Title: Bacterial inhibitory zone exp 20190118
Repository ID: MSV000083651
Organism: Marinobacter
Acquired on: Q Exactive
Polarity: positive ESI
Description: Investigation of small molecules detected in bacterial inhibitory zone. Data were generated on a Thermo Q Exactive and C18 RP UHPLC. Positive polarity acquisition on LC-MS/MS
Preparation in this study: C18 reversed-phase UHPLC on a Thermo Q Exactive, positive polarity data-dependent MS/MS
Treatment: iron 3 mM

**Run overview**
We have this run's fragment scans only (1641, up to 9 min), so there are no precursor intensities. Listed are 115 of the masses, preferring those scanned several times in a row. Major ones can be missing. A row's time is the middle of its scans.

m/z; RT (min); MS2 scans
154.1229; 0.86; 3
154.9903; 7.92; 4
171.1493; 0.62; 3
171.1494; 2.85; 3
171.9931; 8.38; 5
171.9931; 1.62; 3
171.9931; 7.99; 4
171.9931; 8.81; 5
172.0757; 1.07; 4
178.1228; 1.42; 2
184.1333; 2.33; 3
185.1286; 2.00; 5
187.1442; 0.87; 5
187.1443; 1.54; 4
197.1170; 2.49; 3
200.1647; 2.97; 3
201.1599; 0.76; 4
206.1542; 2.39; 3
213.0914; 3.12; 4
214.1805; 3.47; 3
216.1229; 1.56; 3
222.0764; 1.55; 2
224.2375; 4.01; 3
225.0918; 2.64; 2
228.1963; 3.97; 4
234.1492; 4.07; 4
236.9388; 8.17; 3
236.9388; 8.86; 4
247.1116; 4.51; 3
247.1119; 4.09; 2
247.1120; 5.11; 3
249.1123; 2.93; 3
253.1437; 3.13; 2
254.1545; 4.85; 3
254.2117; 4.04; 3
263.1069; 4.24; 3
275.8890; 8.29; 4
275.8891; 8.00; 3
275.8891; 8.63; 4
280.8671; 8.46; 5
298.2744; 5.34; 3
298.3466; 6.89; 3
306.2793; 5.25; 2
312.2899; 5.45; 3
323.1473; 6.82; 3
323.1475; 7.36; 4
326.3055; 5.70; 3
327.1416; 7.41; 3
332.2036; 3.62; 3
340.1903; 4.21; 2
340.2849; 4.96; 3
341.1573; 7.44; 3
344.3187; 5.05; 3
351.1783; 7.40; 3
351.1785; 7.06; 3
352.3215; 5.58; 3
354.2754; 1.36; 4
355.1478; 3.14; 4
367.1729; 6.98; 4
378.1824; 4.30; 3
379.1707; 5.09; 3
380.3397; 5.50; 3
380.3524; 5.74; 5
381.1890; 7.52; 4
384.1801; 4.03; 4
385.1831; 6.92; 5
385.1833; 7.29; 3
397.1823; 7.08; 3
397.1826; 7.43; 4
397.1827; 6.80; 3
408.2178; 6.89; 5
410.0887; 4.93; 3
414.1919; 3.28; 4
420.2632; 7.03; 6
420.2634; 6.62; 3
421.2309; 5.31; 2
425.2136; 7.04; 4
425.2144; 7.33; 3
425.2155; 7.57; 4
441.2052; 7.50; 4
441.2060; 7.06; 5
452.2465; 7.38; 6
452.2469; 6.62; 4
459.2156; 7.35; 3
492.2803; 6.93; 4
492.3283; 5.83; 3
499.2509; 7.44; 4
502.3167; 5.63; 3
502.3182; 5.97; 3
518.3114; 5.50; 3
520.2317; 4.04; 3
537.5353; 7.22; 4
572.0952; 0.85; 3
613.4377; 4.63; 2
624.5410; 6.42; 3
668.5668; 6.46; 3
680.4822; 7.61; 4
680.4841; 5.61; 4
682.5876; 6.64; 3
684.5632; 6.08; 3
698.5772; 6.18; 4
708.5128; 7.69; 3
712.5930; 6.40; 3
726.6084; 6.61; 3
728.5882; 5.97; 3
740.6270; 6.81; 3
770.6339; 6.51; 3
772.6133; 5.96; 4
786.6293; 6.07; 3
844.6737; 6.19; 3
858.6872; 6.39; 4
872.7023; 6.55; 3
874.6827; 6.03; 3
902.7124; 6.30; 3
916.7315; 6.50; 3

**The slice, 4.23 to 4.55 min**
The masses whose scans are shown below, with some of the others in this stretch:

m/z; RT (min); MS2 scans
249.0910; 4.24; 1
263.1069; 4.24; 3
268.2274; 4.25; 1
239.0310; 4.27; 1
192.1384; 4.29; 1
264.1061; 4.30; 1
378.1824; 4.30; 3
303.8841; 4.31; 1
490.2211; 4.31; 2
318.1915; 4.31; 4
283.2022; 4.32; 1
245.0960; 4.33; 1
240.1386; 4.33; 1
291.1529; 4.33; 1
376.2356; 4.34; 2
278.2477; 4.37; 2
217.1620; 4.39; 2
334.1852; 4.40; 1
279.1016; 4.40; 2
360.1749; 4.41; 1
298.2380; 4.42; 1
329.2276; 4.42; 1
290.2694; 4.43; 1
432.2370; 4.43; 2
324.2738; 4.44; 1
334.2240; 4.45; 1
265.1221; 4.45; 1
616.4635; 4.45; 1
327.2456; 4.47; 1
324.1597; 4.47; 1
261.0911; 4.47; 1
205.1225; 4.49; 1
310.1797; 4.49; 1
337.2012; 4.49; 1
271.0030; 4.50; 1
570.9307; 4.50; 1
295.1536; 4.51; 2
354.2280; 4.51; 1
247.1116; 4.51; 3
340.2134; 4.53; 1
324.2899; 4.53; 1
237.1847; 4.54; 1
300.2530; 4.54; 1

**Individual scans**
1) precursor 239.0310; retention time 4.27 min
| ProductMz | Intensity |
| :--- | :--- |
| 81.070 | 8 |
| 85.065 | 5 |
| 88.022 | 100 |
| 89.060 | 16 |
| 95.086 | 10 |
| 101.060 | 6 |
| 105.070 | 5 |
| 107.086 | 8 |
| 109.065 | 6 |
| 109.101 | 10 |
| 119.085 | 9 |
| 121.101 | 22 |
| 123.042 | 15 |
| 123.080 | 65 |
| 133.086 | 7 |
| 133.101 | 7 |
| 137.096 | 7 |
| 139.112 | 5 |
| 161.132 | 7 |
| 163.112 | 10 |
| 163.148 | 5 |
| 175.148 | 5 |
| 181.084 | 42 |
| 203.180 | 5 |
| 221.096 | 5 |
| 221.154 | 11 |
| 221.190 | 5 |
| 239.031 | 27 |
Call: Small ions: 101.060 C5H9O2+, 89.060 C4H9O2+, 85.065 C5H9O+, 81.070 C6H9+.

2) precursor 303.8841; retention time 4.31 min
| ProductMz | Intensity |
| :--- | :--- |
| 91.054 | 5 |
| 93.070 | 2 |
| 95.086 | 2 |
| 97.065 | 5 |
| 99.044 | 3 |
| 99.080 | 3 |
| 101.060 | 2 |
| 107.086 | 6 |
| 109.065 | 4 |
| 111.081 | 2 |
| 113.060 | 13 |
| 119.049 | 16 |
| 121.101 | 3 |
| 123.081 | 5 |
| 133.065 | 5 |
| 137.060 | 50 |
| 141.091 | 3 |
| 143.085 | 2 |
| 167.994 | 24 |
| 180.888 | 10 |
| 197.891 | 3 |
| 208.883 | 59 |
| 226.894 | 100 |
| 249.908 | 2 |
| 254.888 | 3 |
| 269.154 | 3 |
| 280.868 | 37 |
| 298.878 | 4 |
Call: Reads as inorganic or metal-containing ion. A better scan would help confirm this. Estimated probability 0.78.

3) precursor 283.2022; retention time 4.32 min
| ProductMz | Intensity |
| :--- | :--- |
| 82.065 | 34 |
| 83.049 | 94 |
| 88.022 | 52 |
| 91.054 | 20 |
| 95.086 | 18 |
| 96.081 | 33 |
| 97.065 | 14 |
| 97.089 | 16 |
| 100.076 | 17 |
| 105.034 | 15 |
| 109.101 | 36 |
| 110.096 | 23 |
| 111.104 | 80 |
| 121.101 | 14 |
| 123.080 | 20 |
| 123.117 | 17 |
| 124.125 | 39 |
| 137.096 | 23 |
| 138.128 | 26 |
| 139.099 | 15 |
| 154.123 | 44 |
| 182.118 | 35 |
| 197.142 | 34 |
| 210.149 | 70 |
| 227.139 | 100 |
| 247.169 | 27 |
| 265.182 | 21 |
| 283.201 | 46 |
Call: Best ion formula, uncertain: C18H28NaO+. This ion alone may not settle the call. Much of the strong signal is not assigned to this ion.

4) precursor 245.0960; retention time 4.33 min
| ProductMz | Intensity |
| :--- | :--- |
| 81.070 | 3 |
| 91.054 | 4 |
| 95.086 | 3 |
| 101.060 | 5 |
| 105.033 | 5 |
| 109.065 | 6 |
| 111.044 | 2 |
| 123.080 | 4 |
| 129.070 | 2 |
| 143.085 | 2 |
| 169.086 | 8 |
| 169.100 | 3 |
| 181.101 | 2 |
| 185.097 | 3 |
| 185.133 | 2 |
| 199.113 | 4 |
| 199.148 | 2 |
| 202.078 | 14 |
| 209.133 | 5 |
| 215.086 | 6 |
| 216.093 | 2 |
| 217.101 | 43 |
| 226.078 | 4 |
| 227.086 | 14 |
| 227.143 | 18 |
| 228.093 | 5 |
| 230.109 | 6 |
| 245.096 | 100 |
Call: Ion C18H13O+, likely [M+H]+ of C18H12O; structure open. Estimated probability 0.89.
Peaks: 245.096 C18H13O+ (precursor); 228.093 C18H12+•; 227.086 C18H11+; 226.078 C18H10+•; 217.101 C17H13+; 215.086 C17H11+; 202.078 C16H10+•; 129.070 C10H9+; 105.033 C7H5O+; 91.054 C7H7+

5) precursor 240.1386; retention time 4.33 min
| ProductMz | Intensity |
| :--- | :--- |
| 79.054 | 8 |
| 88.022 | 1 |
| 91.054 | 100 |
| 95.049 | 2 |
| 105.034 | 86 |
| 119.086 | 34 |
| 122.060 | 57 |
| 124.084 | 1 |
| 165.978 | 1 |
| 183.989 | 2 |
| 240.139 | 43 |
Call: [M+H]+ of C16H17NO, probably N-[(2R)-1-phenylpropan-2-yl]benzamide, CC(Cc1ccccc1)NC(=O)c1ccccc1. Estimated probability 0.70. Likely class: Benzene and substituted derivatives.
Candidates for C16H17NO [M+H]+, with the chance of each: N-[(2R)-1-phenylpropan-2-yl]benzamide, CC(Cc1ccccc1)NC(=O)c1ccccc1: 70%; other: 30%
Peaks: 240.139 C16H18NO+ (precursor); 122.060 C7H8NO+ (piece *NC(=O)c1ccccc1); 119.086 C9H11+ (piece *C(C)Cc1ccccc1); 105.034 C7H5O+ benzoyl; 91.054 C7H7+ benzyl/tropylium; 79.054 C6H7+ (piece *c1ccccc1)

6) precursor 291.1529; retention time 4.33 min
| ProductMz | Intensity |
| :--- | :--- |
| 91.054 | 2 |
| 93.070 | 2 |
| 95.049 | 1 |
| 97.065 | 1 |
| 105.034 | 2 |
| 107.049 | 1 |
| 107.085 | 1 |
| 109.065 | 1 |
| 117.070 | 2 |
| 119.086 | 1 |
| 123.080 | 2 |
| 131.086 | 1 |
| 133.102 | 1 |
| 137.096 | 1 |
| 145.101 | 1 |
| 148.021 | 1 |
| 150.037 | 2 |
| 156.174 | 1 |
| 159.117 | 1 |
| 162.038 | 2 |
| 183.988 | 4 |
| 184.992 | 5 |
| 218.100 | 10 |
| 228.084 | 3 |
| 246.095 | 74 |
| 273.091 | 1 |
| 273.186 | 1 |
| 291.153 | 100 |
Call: Ion C16H23N2OS+, likely [M+H]+ of C16H22N2OS; structure open. Estimated probability 0.78.
Peaks: 291.153 C16H23N2OS+ (precursor); 246.095 C14H16NOS+; 228.084 C14H14NS+; 218.100 C13H16NS+

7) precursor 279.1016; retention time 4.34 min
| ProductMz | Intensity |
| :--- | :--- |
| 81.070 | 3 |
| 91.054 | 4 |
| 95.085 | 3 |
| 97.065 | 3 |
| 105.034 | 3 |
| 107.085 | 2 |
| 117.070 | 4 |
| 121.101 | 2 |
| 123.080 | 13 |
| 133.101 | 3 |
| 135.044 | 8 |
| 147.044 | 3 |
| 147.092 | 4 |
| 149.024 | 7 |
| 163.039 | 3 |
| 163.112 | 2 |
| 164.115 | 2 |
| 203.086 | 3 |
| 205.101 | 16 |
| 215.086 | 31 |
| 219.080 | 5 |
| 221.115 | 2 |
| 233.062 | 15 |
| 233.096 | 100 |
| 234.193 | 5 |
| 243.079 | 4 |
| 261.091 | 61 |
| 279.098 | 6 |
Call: Ion C18H15O3+, likely [M+H]+ of C18H14O3; structure open. Estimated probability 0.85.
Peaks: 261.091 C18H13O2+; 233.096 C17H13O+; 219.080 C16H11O+; 215.086 C17H11+; 205.101 C16H13+; 149.024 C8H5O3+; 135.044 C8H7O2+; 91.054 C7H7+

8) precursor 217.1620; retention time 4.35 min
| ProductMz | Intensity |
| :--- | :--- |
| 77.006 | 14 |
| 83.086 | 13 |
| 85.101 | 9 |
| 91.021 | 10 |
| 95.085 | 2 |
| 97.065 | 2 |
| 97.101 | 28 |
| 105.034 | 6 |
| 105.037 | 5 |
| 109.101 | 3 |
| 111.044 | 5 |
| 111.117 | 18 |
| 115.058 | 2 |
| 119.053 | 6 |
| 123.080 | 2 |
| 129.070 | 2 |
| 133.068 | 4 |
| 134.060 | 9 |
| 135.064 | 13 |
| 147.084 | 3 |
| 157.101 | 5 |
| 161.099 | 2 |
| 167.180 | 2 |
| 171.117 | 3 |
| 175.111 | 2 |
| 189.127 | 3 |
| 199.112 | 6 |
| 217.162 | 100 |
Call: Best ion formula, uncertain: C12H25OS+. Estimated probability 0.70.
Peaks: 217.162 C12H25OS+ (precursor); 167.180 C12H23+; 161.099 C8H17OS+; 147.084 C7H15OS+; 133.068 C6H13OS+; 119.053 C5H11OS+; 115.058 C6H11S+; 111.117 C8H15+; 109.101 C8H13+; 105.037 C4H9OS+; 97.101 C7H13+; 97.065 C6H9O+; 95.085 C7H11+; 91.021 C3H7OS+; 85.101 C6H13+; 83.086 C6H11+; 77.006 C2H5OS+

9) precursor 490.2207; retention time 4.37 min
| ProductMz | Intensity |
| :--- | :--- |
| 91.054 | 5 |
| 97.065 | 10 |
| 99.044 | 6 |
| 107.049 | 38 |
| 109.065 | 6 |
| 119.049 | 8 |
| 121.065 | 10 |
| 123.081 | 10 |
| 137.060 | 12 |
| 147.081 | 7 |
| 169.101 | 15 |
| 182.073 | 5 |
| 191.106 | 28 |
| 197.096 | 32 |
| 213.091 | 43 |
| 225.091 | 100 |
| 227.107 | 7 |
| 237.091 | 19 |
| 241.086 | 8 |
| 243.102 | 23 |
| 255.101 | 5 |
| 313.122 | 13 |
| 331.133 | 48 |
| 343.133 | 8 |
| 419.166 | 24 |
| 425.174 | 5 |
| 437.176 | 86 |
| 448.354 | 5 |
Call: Ion C29H32NO6+, likely [M+NH4]+ of C29H28O6; structure open. Estimated probability 0.78.
Peaks: 437.176 C29H25O4+; 425.174 C28H25O4+; 419.166 C29H23O3+; 343.133 C23H19O3+; 331.133 C22H19O3+; 313.122 C22H17O2+; 255.101 C16H15O3+; 243.102 C15H15O3+; 241.086 C15H13O3+; 237.091 C16H13O2+; 227.107 C15H15O2+; 225.091 C15H13O2+; 213.091 C14H13O2+; 197.096 C14H13O+; 191.106 C12H15O2+; 169.101 C13H13+; 147.081 C10H11O+; 137.060 C8H9O2+; 121.065 C8H9O+; 119.049 C8H7O+; 109.065 C7H9O+; 107.049 C7H7O+; 99.044 C5H7O2+; 97.065 C6H9O+; 91.054 C7H7+

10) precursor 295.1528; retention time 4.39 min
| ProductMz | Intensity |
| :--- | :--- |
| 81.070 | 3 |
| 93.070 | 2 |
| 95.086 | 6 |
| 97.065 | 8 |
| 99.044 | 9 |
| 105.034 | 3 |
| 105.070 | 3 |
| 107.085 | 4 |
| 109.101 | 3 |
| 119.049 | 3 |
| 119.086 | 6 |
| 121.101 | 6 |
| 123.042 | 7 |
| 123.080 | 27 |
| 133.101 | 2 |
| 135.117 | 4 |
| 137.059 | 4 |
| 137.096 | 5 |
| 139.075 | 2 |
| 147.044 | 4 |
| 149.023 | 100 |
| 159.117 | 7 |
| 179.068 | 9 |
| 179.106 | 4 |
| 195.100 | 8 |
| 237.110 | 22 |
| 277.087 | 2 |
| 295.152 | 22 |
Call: Best ion formula, uncertain: C14H24NaO5+. A better scan would help confirm this.

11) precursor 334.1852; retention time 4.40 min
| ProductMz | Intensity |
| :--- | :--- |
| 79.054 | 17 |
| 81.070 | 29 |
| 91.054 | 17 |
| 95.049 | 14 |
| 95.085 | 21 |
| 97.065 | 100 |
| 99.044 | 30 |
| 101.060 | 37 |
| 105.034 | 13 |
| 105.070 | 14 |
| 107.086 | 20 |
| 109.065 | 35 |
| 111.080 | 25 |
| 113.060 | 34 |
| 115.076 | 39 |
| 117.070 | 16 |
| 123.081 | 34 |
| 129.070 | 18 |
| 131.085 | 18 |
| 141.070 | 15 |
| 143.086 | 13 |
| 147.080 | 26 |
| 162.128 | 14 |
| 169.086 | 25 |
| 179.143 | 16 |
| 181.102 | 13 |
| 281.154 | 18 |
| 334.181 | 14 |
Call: Ion C15H28NO7+, likely [M+NH4]+ of C15H24O7; structure open. Estimated probability 0.88.
Peaks: 181.102 C14H13+; 179.143 C12H19O+; 169.086 C9H13O3+; 162.128 C11H16N+; 147.080 C10H11O+; 143.086 C11H11+; 141.070 C11H9+; 131.085 C10H11+; 129.070 C10H9+; 117.070 C9H9+; 115.076 C6H11O2+; 113.060 C6H9O2+; 111.080 C7H11O+; 109.065 C7H9O+; 107.086 C8H11+; 105.070 C8H9+; 105.034 C7H5O+; 101.060 C5H9O2+; 99.044 C5H7O2+; 97.065 C6H9O+; 95.085 C7H11+; 95.049 C6H7O+; 91.054 C7H7+; 81.070 C6H9+; 79.054 C6H7+

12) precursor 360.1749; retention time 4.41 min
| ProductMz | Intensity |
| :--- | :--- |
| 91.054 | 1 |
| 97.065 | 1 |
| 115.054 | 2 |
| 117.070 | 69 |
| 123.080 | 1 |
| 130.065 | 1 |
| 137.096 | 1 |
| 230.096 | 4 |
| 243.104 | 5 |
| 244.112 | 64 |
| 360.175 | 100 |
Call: Ion C27H22N+, likely [M+H]+ of C27H21N; structure open. Estimated probability 0.74.
Peaks: 360.175 C27H22N+ (precursor); 244.112 C18H14N+; 230.096 C17H12N+; 117.070 C9H9+

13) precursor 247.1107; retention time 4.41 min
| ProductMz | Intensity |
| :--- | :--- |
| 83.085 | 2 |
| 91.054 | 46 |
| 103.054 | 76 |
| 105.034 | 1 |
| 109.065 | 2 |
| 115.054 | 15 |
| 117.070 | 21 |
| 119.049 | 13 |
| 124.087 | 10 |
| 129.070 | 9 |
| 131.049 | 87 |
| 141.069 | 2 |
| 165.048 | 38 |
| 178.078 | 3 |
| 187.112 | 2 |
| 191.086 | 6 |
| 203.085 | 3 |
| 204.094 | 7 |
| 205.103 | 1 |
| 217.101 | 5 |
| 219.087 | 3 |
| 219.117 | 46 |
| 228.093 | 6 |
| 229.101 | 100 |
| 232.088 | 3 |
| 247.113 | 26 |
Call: Ion C18H15O+, likely [M+H]+ of C18H14O; structure open. Estimated probability 0.84.
Peaks: 247.113 C18H15O+ (precursor); 229.101 C18H13+; 219.117 C17H15+; 217.101 C17H13+; 191.086 C15H11+; 131.049 C9H7O+; 129.070 C10H9+; 119.049 C8H7O+; 117.070 C9H9+; 115.054 C9H7+; 103.054 C8H7+; 91.054 C7H7+

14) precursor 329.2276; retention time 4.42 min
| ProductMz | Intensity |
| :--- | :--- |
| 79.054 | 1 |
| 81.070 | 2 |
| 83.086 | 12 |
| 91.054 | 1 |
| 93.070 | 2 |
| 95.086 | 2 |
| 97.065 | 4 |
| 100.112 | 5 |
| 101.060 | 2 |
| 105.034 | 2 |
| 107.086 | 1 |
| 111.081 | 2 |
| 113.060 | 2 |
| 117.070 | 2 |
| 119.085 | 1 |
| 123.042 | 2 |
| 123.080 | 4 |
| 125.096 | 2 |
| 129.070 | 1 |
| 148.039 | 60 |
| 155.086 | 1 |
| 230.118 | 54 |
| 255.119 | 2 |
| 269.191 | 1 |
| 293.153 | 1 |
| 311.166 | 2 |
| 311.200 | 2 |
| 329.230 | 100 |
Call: Small ions: 100.112 C6H14N+, 97.065 C6H9O+, 83.086 C6H11+.

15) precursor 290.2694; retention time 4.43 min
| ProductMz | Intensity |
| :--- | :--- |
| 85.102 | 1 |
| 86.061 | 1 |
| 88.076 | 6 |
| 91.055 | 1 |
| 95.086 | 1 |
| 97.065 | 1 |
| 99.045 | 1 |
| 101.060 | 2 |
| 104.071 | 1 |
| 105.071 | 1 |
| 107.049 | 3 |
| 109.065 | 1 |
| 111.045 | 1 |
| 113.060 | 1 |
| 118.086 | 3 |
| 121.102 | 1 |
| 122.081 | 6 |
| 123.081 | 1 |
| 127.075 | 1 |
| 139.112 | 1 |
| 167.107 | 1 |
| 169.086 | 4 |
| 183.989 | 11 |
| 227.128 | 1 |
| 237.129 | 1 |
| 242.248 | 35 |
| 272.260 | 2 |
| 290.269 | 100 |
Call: Ion C16H36NO3+, likely [M+H]+ of C16H35NO3; structure open. Estimated probability 0.73.
Peaks: 290.269 C16H36NO3+ (precursor); 242.248 C15H32NO+; 122.081 C4H12NO3+; 118.086 C5H12NO2+; 101.060 C5H9O2+; 97.065 C6H9O+; 88.076 C4H10NO+

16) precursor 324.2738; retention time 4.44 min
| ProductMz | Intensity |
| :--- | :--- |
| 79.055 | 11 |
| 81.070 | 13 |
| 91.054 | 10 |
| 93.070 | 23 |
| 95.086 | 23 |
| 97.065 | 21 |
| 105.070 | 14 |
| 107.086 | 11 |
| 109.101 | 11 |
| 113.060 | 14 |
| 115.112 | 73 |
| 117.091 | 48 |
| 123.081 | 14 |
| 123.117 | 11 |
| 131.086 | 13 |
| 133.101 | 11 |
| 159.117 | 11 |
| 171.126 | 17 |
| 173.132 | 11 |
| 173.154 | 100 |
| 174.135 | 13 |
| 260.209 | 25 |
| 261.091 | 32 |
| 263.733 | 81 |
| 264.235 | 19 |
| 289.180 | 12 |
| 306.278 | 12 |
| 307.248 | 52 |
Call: Small ions: 123.117 C9H15+, 117.091 C6H13O2+, 115.112 C7H15O+, 113.060 C6H9O2+, 109.101 C8H13+, 107.086 C8H11+, 105.070 C8H9+, 97.065 C6H9O+, 95.086 C7H11+, 93.070 C7H9+, 91.054 C7H7+, 81.070 C6H9+, 79.055 C6H7+.

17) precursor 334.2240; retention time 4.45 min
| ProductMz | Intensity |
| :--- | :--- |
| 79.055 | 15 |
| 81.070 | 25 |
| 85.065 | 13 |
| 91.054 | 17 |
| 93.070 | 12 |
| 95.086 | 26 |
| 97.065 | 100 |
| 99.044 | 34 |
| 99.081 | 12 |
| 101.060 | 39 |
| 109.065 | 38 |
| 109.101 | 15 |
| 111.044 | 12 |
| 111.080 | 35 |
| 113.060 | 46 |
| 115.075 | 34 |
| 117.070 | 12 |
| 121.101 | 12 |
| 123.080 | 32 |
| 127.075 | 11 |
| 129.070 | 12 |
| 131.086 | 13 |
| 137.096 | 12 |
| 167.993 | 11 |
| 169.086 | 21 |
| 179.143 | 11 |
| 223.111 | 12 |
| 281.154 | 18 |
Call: Ion C16H32NO6+, likely [M+NH4]+ of C16H28O6; structure open. Estimated probability 0.83.
Peaks: 179.143 C12H19O+; 169.086 C9H13O3+; 137.096 C9H13O+; 131.086 C10H11+; 129.070 C10H9+; 127.075 C7H11O2+; 121.101 C9H13+; 117.070 C9H9+; 115.075 C6H11O2+; 113.060 C6H9O2+; 111.080 C7H11O+; 111.044 C6H7O2+; 109.101 C8H13+; 109.065 C7H9O+; 101.060 C5H9O2+; 99.081 C6H11O+; 99.044 C5H7O2+; 97.065 C6H9O+; 95.086 C7H11+; 93.070 C7H9+; 91.054 C7H7+; 85.065 C5H9O+; 81.070 C6H9+; 79.055 C6H7+

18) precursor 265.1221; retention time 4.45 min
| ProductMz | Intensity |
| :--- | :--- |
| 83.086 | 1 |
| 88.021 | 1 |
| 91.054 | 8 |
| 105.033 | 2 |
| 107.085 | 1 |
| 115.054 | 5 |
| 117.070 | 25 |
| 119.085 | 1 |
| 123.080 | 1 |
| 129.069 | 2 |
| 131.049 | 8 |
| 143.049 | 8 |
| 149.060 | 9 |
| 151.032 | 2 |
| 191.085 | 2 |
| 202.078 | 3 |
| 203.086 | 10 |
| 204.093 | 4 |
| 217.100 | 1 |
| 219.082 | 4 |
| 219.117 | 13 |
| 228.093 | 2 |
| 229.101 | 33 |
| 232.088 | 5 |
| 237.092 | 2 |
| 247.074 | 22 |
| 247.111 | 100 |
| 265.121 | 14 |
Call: The ion is C18H17O2+.

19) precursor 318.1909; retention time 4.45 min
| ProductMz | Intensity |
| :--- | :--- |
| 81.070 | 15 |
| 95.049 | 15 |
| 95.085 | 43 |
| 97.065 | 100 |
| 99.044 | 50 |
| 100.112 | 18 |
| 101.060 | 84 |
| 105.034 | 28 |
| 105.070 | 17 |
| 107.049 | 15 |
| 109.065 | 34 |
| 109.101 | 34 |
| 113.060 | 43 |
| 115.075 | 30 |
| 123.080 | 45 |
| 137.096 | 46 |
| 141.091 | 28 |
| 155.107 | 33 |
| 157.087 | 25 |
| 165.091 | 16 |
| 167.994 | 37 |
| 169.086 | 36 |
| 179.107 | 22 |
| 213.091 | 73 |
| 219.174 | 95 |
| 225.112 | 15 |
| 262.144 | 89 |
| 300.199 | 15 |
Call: Ion C15H28NO6+, likely [M+NH4]+ of C15H24O6; structure open. Estimated probability 0.88.
Peaks: 225.112 C12H17O4+; 169.086 C9H13O3+; 165.091 C10H13O2+; 157.087 C8H13O3+; 155.107 C9H15O2+; 141.091 C8H13O2+; 137.096 C9H13O+; 115.075 C6H11O2+; 113.060 C6H9O2+; 109.101 C8H13+; 109.065 C7H9O+; 107.049 C7H7O+; 105.070 C8H9+; 105.034 C7H5O+; 101.060 C5H9O2+; 99.044 C5H7O2+; 97.065 C6H9O+; 95.085 C7H11+; 95.049 C6H7O+; 81.070 C6H9+

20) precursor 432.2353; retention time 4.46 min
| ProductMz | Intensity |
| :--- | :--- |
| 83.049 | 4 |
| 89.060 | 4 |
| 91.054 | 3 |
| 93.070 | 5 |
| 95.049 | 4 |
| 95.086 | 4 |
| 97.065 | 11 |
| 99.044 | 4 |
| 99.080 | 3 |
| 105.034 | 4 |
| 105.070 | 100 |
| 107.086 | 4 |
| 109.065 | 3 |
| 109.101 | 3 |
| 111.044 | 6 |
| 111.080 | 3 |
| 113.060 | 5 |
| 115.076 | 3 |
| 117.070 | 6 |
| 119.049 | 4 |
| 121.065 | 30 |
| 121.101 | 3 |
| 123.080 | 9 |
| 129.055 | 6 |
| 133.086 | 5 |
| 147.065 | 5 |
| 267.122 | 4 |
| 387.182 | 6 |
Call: Small ions: 129.055 C6H9O3+, 121.065 C8H9O+, 117.070 C9H9+, 113.060 C6H9O2+, 111.044 C6H7O2+, 105.070 C8H9+, 97.065 C6H9O+. Candidate ion formulas, none certain: C19H34N3O8+ 0.22.

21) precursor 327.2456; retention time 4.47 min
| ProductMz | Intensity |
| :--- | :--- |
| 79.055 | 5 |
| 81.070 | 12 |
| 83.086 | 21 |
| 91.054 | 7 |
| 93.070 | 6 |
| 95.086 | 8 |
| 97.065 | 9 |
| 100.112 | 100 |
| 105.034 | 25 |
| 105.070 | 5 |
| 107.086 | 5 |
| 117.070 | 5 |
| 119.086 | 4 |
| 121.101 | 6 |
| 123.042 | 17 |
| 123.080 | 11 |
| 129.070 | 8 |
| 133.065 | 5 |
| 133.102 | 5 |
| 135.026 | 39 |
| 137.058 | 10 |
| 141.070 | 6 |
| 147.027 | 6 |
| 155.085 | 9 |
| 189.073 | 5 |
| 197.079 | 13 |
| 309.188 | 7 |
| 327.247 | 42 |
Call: Small ions: 121.101 C9H13+, 117.070 C9H9+, 107.086 C8H11+, 105.070 C8H9+, 100.112 C6H14N+, 97.065 C6H9O+, 95.086 C7H11+, 93.070 C7H9+, 91.054 C7H7+, 83.086 C6H11+, 81.070 C6H9+.

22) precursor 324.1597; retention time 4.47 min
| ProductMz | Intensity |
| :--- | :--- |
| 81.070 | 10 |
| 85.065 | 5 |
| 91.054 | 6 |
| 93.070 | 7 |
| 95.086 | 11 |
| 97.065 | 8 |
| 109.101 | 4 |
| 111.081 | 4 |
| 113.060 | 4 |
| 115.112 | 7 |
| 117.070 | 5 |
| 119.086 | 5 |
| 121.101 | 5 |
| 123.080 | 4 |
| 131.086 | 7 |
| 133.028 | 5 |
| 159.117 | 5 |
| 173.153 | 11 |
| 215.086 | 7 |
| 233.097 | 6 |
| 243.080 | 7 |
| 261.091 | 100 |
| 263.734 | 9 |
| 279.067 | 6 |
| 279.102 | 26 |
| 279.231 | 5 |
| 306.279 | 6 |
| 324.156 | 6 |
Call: Best ion formula, uncertain: C20H22NO3+. Estimated probability 0.84.
Peaks: 279.102 C18H15O3+; 261.091 C18H13O2+; 243.080 C18H11O+; 233.097 C17H13O+; 215.086 C17H11+; 159.117 C12H15+; 133.028 C8H5O2+; 131.086 C10H11+; 121.101 C9H13+; 119.086 C9H11+; 117.070 C9H9+; 115.112 C7H15O+; 111.081 C7H11O+; 109.101 C8H13+; 97.065 C6H9O+; 95.086 C7H11+; 93.070 C7H9+; 91.054 C7H7+; 85.065 C5H9O+; 81.070 C6H9+

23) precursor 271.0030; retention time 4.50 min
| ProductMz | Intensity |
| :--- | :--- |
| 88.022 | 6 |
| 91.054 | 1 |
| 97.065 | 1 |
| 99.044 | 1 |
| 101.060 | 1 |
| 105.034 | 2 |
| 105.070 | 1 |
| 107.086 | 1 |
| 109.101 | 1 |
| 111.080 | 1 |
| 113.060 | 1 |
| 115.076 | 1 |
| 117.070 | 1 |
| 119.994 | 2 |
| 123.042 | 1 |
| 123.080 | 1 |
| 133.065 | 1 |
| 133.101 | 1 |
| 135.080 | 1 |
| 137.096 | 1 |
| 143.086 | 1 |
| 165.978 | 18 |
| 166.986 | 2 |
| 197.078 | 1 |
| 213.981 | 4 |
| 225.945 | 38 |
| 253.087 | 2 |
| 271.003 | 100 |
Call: Reads as inorganic or metal-containing ion. Estimated probability 0.80.

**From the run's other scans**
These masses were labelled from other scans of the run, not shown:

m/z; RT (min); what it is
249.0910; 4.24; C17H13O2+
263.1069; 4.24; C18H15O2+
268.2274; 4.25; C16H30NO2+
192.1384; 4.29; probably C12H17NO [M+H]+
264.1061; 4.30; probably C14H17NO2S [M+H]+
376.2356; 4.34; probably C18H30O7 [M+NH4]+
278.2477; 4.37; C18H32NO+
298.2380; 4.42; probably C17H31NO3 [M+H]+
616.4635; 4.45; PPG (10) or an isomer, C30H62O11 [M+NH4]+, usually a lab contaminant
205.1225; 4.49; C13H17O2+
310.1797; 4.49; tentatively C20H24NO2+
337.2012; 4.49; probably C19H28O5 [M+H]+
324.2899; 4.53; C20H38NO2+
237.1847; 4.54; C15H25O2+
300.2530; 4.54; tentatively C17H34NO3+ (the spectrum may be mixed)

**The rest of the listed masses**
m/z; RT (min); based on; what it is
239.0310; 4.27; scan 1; unknown
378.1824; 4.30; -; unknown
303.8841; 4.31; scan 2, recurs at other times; probably an inorganic or metal-containing ion (perhaps background, or a peak's tail)
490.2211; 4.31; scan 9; probably C29H28O6 [M+NH4]+
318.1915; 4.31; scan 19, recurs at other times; probably C15H24O6 [M+NH4]+ (perhaps background, or a peak's tail)
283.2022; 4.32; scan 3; tentatively C18H28NaO+ (the spectrum may be mixed)
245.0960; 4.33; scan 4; probably C18H12O [M+H]+
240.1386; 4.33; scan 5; likely N-[(2R)-1-phenylpropan-2-yl]benzamide, C16H17NO [M+H]+
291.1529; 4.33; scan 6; probably C16H22N2OS [M+H]+
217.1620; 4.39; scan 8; tentatively C12H25OS+
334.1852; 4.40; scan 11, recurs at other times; probably C15H24O7 [M+NH4]+ (perhaps background, or a peak's tail)
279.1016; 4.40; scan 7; probably C18H14O3 [M+H]+
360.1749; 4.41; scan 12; probably C27H21N [M+H]+
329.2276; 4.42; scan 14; unknown
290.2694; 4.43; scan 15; probably C16H35NO3 [M+H]+
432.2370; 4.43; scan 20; unknown
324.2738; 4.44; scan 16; unknown
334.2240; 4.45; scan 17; probably C16H28O6 [M+NH4]+
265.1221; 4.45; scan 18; probably C18H17O2+
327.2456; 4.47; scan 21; unknown
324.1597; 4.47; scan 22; tentatively C20H22NO3+
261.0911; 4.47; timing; probably [M+H-H2O]+ of the molecule that gives 279.1016 (C18H14O3)
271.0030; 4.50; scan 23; probably an inorganic or metal-containing ion
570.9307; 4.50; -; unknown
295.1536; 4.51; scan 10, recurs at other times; tentatively C14H24NaO5+ (perhaps background, or a peak's tail)
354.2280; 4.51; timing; probably [M+NH4]+ of the molecule that gives 337.2012 (C19H28O5)
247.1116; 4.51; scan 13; probably C18H14O [M+H]+
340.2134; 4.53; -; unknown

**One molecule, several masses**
- At 4.40 min, 2 masses probably come from one molecule, C18H14O3: 279.1016 [M+H]+ and 261.0911 [M+H-H2O]+.
- At 4.49 min, 2 masses probably come from one molecule, C19H28O5: 337.2012 [M+H]+ and 354.2280 [M+NH4]+.